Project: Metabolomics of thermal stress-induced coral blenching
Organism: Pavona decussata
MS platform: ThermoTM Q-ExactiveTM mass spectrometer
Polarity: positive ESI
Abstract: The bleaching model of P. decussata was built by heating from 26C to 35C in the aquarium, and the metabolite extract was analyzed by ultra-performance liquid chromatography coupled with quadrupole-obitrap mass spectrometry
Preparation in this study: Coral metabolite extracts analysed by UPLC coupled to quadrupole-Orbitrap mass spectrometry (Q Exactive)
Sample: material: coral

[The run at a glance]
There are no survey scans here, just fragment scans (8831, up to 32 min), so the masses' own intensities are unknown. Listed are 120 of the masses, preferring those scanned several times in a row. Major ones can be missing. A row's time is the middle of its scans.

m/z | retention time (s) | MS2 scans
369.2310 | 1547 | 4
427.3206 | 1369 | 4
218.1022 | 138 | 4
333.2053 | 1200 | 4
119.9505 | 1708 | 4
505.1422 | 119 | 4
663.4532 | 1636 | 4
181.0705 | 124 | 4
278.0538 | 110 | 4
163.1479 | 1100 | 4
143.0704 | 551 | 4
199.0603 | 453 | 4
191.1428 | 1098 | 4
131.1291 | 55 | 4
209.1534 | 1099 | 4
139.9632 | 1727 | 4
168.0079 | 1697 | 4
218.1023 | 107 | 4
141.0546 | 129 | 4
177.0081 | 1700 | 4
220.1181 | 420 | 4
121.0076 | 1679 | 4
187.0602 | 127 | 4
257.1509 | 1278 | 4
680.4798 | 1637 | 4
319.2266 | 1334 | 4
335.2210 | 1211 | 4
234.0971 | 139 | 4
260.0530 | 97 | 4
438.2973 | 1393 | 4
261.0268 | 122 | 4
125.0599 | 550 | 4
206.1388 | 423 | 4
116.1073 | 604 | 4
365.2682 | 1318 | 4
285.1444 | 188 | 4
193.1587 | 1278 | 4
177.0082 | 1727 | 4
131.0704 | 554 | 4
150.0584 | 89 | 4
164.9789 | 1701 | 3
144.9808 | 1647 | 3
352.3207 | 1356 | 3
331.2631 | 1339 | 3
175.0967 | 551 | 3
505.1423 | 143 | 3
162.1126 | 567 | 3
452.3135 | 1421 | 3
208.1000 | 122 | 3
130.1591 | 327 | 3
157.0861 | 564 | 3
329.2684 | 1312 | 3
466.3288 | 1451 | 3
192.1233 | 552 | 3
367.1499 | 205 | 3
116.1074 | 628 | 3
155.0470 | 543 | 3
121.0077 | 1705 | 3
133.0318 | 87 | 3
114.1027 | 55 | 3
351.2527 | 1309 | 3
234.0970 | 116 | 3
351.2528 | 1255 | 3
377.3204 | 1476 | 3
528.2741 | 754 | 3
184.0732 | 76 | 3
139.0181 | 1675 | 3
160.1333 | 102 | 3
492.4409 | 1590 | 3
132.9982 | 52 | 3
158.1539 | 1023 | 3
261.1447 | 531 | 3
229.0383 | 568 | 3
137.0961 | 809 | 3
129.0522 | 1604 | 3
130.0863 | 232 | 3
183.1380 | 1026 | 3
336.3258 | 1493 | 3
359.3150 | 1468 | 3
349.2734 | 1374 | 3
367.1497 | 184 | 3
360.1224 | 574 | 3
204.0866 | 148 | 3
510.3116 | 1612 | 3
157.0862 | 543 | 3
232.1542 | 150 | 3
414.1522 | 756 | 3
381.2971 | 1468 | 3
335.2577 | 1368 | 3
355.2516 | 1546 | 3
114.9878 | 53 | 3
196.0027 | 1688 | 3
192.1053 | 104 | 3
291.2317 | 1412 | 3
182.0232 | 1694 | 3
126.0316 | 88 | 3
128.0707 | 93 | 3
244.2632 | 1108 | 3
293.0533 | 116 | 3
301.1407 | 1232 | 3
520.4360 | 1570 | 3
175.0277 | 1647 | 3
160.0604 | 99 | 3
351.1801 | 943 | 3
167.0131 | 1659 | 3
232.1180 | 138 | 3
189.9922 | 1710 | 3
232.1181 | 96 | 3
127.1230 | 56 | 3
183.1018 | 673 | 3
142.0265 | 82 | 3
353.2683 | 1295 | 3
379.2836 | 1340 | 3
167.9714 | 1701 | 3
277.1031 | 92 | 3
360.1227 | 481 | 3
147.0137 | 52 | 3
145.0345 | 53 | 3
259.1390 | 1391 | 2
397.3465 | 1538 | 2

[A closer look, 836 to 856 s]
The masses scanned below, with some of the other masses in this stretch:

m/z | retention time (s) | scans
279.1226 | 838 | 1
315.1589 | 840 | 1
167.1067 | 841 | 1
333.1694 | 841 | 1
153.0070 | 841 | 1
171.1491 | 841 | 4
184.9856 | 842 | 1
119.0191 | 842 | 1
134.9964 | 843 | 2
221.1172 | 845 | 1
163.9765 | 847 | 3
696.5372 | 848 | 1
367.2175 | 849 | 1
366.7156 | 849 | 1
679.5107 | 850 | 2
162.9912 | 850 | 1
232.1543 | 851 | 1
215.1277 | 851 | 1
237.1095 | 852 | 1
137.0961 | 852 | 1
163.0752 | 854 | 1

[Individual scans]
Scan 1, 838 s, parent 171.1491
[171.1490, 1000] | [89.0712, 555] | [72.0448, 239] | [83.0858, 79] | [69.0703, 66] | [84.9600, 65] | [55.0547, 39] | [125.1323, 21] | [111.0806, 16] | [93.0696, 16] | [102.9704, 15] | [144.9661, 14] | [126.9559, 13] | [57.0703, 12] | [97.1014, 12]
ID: [M+H]+ of C9H18N2O; best candidate, uncertain: 3-Cyclohexyl-1,1-dimethylurea, CN(C)C(=O)NC1CCCCC1. Estimated probability 0.62.
Peak formulas, by exact mass:
- m/z 171.1490 C9H19N2O+ precursor
- m/z 89.0712 C3H9N2O+ (C6H10 lost)
- m/z 83.0858 C6H11+ (C3H8N2O lost)
- m/z 72.0448 C3H6NO+ (C6H13N lost)
- m/z 69.0703 C5H9+
- m/z 55.0547 C4H7+
Ranked candidates for C9H18N2O [M+H]+:
- 3-Cyclohexyl-1,1-dimethylurea, CN(C)C(=O)NC1CCCCC1, p=62%
- something else, p=38%

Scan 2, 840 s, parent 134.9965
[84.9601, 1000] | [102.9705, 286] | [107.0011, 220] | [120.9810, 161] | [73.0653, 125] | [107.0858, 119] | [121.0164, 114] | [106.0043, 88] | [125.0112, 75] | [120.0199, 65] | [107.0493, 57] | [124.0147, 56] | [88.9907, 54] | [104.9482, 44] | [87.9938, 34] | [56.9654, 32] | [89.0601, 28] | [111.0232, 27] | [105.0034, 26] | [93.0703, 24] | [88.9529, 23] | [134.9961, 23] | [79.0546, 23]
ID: Likely metal adduct ion. Estimated probability 0.83.

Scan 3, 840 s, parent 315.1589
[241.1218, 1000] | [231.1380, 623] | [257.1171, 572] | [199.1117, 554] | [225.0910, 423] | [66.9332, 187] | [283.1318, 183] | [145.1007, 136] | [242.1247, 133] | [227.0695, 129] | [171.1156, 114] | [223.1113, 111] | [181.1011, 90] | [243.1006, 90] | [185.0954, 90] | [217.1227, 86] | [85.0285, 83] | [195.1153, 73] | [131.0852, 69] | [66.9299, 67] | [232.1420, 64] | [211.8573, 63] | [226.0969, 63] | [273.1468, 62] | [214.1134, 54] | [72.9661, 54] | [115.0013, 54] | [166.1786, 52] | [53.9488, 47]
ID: Composition C19H23O4+; not identified further. Estimated probability 0.96.
Peak formulas, by exact mass:
- m/z 257.1171 C16H17O3+ (C3H6O lost)
- m/z 241.1218 C16H17O2+ (C3H6O2 lost)
- m/z 231.1380 C15H19O2+ (C4H4O2 lost)
- m/z 225.0910 C15H13O2+ (C4H10O2 lost)
- m/z 223.1113 C16H15O+ (C3H8O3 lost)
- m/z 217.1227 C14H17O2+ (C5H6O2 lost)
- m/z 199.1117 C14H15O+
- m/z 185.0954 C13H13O+
- m/z 181.1011 C14H13+
- m/z 145.1007 C11H13+
- m/z 131.0852 C10H11+
- m/z 85.0285 C4H5O2+

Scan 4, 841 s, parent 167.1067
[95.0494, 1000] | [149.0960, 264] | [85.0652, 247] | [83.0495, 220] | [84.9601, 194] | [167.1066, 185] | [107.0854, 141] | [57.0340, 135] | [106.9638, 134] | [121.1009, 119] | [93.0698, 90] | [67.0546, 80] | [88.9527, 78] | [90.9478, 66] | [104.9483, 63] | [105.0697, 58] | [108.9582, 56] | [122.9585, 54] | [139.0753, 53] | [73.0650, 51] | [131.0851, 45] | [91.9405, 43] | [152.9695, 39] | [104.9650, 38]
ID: Composition C10H15O2+; not identified further. Estimated probability 1.00.
Peak formulas, by exact mass:
- m/z 167.1066 C10H15O2+ precursor
- m/z 149.0960 C10H13O+ (H2O lost)
- m/z 139.0753 C8H11O2+ (C2H4 lost)
- m/z 131.0851 C10H11+ (2 H2O lost)
- m/z 121.1009 C9H13+ (CH2O2 lost)
- m/z 107.0854 C8H11+ (C2H4O2 lost)
- m/z 105.0697 C8H9+ (C2H6O2 lost)
- m/z 95.0494 C6H7O+ (C4H8O lost)
- m/z 93.0698 C7H9+ (C3H6O2 lost)
- m/z 85.0652 C5H9O+ (C5H6O lost)
- m/z 83.0495 C5H7O+ (C5H8O lost)
- m/z 73.0650 C4H9O+ (C6H6O lost)
- m/z 67.0546 C5H7+
- m/z 57.0340 C3H5O+

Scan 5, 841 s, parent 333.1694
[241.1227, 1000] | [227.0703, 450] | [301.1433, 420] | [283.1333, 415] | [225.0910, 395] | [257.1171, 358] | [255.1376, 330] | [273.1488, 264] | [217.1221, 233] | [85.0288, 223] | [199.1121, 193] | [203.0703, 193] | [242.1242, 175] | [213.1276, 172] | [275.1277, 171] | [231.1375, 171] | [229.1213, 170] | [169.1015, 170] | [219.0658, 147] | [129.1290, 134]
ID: Composition C19H25O5+; not identified further. Estimated probability 0.92.
Peak formulas, by exact mass:
- m/z 301.1433 C18H21O4+ (CH4O lost)
- m/z 283.1333 C18H19O3+
- m/z 275.1277 C16H19O4+ (C3H6O lost)
- m/z 273.1488 C17H21O3+ (C2H4O2 lost)
- m/z 257.1171 C16H17O3+ (C3H8O2 lost)
- m/z 255.1376 C17H19O2+ (C2H6O3 lost)
- m/z 241.1227 C16H17O2+ (C3H8O3 lost)
- m/z 231.1375 C15H19O2+
- m/z 219.0658 C12H11O4+
- m/z 217.1221 C14H17O2+
- m/z 213.1276 C15H17O+
- m/z 203.0703 C12H11O3+
- m/z 199.1121 C14H15O+
- m/z 169.1015 C13H13+
- m/z 85.0288 C4H5O2+

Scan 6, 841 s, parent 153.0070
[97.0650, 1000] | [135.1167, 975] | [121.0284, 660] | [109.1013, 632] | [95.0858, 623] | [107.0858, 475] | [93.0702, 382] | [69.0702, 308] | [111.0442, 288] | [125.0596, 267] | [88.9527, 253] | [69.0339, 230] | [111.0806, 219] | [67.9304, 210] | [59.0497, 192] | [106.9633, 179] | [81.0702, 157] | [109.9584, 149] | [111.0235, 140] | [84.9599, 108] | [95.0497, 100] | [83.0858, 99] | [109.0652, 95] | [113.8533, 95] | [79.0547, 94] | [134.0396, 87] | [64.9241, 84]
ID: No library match. No confident formula.

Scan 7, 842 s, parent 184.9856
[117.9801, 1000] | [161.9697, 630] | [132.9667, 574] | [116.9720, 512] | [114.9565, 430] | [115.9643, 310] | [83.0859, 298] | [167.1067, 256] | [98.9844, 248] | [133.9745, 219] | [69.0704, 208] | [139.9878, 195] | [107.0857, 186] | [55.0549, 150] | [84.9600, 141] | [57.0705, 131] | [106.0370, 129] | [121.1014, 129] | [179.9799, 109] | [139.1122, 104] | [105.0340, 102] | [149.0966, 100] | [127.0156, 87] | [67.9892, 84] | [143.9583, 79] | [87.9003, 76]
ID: Likely inorganic or metal-containing ion. Estimated probability 0.80.

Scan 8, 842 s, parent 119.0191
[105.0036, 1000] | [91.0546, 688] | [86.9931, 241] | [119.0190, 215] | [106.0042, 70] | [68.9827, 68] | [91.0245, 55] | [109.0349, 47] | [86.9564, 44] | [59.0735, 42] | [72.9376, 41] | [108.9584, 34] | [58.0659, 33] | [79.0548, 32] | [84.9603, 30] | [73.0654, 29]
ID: Likely magnesium adduct ion: MgC2H7O4+. Estimated probability 0.75.

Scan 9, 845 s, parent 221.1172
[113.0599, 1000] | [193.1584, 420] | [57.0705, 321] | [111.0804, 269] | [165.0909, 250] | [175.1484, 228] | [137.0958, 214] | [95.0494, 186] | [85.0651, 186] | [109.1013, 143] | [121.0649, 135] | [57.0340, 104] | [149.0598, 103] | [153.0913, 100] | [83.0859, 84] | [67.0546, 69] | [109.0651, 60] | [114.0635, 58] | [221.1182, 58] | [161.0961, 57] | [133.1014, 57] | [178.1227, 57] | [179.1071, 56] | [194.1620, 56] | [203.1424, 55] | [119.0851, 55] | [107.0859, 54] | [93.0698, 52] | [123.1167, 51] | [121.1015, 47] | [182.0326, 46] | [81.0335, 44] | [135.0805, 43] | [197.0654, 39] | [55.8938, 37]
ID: C13H17O3+; most likely C13H16O3 as [M+H]+. No structure assigned. Estimated probability 0.94.
Peak formulas, by exact mass:
- m/z 221.1182 C13H17O3+ precursor
- m/z 179.1071 C11H15O2+ (C2H2O lost)
- m/z 165.0909 C10H13O2+ (C3H4O lost)
- m/z 161.0961 C11H13O+ (C2H4O2 lost)
- m/z 153.0913 C9H13O2+ (C4H4O lost)
- m/z 149.0598 C9H9O2+ (C4H8O lost)
- m/z 137.0958 C9H13O+ (C4H4O2 lost)
- m/z 135.0805 C9H11O+ (C4H6O2 lost)
- m/z 133.1014 C10H13+ (C3H4O3 lost)
- m/z 123.1167 C9H15+ (C4H2O3 lost)
- m/z 121.1015 C9H13+
- m/z 121.0649 C8H9O+
- m/z 119.0851 C9H11+
- m/z 113.0599 C6H9O2+
- m/z 111.0804 C7H11O+
- m/z 109.1013 C8H13+
- m/z 109.0651 C7H9O+
- m/z 107.0859 C8H11+
- m/z 95.0494 C6H7O+
- m/z 93.0698 C7H9+
- m/z 85.0651 C5H9O+
- m/z 83.0859 C6H11+
- m/z 81.0335 C5H5O+
- m/z 67.0546 C5H7+
- m/z 57.0705 C4H9+
- m/z 57.0340 C3H5O+

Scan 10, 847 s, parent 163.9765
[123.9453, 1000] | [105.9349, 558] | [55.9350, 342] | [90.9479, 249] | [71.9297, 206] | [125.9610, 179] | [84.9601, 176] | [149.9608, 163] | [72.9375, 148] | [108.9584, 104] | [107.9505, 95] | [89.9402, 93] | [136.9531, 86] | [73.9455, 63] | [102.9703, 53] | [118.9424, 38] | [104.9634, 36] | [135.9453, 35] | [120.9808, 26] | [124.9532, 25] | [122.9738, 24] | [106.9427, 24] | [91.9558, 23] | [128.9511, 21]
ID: Likely inorganic or metal-containing ion. Estimated probability 0.80.

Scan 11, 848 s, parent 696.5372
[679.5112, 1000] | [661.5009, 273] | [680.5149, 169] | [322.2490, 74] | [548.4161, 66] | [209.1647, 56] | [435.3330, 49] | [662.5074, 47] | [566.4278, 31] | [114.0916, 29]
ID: [M+NH4]+ of C36H66N6O6; best candidate, uncertain: O=C1CCCCCNC(=O)CCCCCNC(=O)CCCCCNC(=O)CCCCCNC(=O)CCCCCNC(=O)CCCCCN1. Estimated probability 0.52.
Peak formulas, by exact mass:
- m/z 679.5112 C36H67N6O6+ (NH3 lost)
- m/z 661.5009 C36H65N6O5+ (H2O + NH3 lost)
- m/z 435.3330 C24H43N4O3+
- m/z 322.2490 C18H32N3O2+
- m/z 209.1647 C12H21N2O+
Ranked candidates for C36H66N6O6 [M+NH4]+:
- O=C1CCCCCNC(=O)CCCCCNC(=O)CCCCCNC(=O)CCCCCNC(=O)CCCCCNC(=O)CCCCCN1, p=52%
- CC(C)CC1NC(=O)C(CC(C)C)NC(=O)C(CC(C)C)NC(=O)C(CC(C)C)NC(=O)C(CC(C)C)NC(=O)C(CC(C)C)NC1=O, p=4%
- something else, p=44%

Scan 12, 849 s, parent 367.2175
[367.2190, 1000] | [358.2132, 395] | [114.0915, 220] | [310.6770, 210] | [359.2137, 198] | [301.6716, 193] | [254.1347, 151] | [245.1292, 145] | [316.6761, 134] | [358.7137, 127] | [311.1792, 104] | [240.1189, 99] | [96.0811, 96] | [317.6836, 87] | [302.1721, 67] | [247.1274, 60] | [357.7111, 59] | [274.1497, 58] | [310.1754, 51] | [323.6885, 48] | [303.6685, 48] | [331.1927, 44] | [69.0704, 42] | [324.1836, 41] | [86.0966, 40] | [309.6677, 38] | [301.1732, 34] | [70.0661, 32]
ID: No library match. No confident formula. By mass alone: 114.0915 C6H12NO+, 96.0811 C6H10N+, 86.0966 C5H12N+, 69.0704 C5H9+.

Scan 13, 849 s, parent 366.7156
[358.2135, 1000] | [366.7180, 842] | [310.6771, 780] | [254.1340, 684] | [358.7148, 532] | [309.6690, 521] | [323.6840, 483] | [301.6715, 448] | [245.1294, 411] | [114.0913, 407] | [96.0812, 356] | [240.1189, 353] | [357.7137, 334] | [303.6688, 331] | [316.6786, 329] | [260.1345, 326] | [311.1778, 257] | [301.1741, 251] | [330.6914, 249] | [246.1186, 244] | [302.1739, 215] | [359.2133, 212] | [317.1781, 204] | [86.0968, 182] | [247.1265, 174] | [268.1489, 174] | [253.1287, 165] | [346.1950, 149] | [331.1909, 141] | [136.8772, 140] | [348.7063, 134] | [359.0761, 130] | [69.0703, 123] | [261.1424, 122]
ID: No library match. No confident formula. Neutral losses: H2O to 348.7063. By mass alone: 114.0913 C6H12NO+, 96.0812 C6H10N+, 86.0968 C5H12N+, 69.0703 C5H9+. Commonly read as 86.0968 (leucine or isoleucine immonium), though other structures fit.

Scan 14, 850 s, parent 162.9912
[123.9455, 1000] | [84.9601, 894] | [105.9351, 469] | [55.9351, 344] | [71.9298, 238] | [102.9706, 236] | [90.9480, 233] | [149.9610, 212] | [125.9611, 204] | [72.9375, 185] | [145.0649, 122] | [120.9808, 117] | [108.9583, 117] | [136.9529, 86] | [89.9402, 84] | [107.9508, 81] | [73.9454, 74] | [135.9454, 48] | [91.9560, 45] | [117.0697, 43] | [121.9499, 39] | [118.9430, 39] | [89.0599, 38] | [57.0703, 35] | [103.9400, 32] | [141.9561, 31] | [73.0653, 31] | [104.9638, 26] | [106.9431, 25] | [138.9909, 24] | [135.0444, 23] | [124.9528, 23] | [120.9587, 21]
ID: Likely inorganic or metal-containing ion. Estimated probability 0.80.

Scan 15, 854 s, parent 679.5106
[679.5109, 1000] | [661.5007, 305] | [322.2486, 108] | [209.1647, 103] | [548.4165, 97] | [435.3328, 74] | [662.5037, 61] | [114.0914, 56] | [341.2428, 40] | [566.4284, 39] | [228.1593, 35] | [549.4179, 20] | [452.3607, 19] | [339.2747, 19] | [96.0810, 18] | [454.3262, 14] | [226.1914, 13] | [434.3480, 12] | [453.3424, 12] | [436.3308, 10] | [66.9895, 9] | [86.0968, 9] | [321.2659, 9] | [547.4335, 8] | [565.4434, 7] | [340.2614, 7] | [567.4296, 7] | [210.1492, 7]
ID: Comes out with scan 11, and together they fit one molecule, C36H66N6O6, as [M+NH4]+ there and [M+H]+ here. That would make the ion C36H67N6O6+.
Peak formulas, by exact mass:
- m/z 679.5109 C36H67N6O6+ precursor
- m/z 661.5007 C36H65N6O5+ (H2O lost)
- m/z 566.4284 C30H56N5O5+
- m/z 548.4165 C30H54N5O4+
- m/z 452.3607 C24H46N5O3+
- m/z 435.3328 C24H43N4O3+
- m/z 339.2747 C18H35N4O2+
- m/z 322.2486 C18H32N3O2+
- m/z 228.1593 C12H22NO3+
- m/z 226.1914 C12H24N3O+
- m/z 209.1647 C12H21N2O+
- m/z 114.0914 C6H12NO+
- m/z 96.0810 C6H10N+

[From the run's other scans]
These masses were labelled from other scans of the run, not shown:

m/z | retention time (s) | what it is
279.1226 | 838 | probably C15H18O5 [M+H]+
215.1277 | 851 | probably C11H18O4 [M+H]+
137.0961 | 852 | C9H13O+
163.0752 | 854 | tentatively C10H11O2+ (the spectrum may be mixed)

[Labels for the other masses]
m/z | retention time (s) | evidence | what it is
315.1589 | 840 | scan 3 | C19H23O4+
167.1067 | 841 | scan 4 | C10H15O2+
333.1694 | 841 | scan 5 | C19H25O5+
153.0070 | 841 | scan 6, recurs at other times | no label (perhaps background, or a peak's tail)
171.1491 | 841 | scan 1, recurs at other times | tentatively 3-Cyclohexyl-1,1-dimethylurea, C9H18N2O [M+H]+ (perhaps background, or a peak's tail)
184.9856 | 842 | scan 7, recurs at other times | probably an inorganic or metal-containing ion (perhaps background, or a peak's tail)
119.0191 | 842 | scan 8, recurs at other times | probably a magnesium adduct ion (perhaps background, or a peak's tail)
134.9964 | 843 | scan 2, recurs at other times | probably a metal adduct ion (perhaps background, or a peak's tail)
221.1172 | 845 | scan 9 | probably C13H16O3 [M+H]+
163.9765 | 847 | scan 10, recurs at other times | probably an inorganic or metal-containing ion (perhaps background, or a peak's tail)
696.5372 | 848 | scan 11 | tentatively O=C1CCCCCNC(=O)CCCCCNC(=O)CCCCCNC(=O)CCCCCNC(=O)CCCCCNC(=O)CCCCCN1, C36H66N6O6 [M+NH4]+, usually a lab contaminant
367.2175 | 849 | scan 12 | no label
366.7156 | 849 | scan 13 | no label
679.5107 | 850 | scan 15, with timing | probably [M+H]+ of the molecule that gives 696.5372 (C36H66N6O6), usually a lab contaminant
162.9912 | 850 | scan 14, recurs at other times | probably an inorganic or metal-containing ion (perhaps background, or a peak's tail)
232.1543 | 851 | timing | probably [M+NH4]+ of the molecule that gives 215.1277 (C11H18O4)
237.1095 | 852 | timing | probably [M+Na]+ of the molecule that gives 215.1277 (C11H18O4)

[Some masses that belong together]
- At 848 s, 2 masses probably come from one molecule, tentatively O=C1CCCCCNC(=O)CCCCCNC(=O)CCCCCNC(=O)CCCCCNC(=O)CCCCCNC(=O)CCCCCN1 (C36H66N6O6), usually a lab contaminant: 696.5372 [M+NH4]+ and 679.5107 [M+H]+.
- At 851 s, 3 masses probably come from one molecule, C11H18O4: 215.1277 [M+H]+, 237.1095 [M+Na]+ and 232.1543 [M+NH4]+.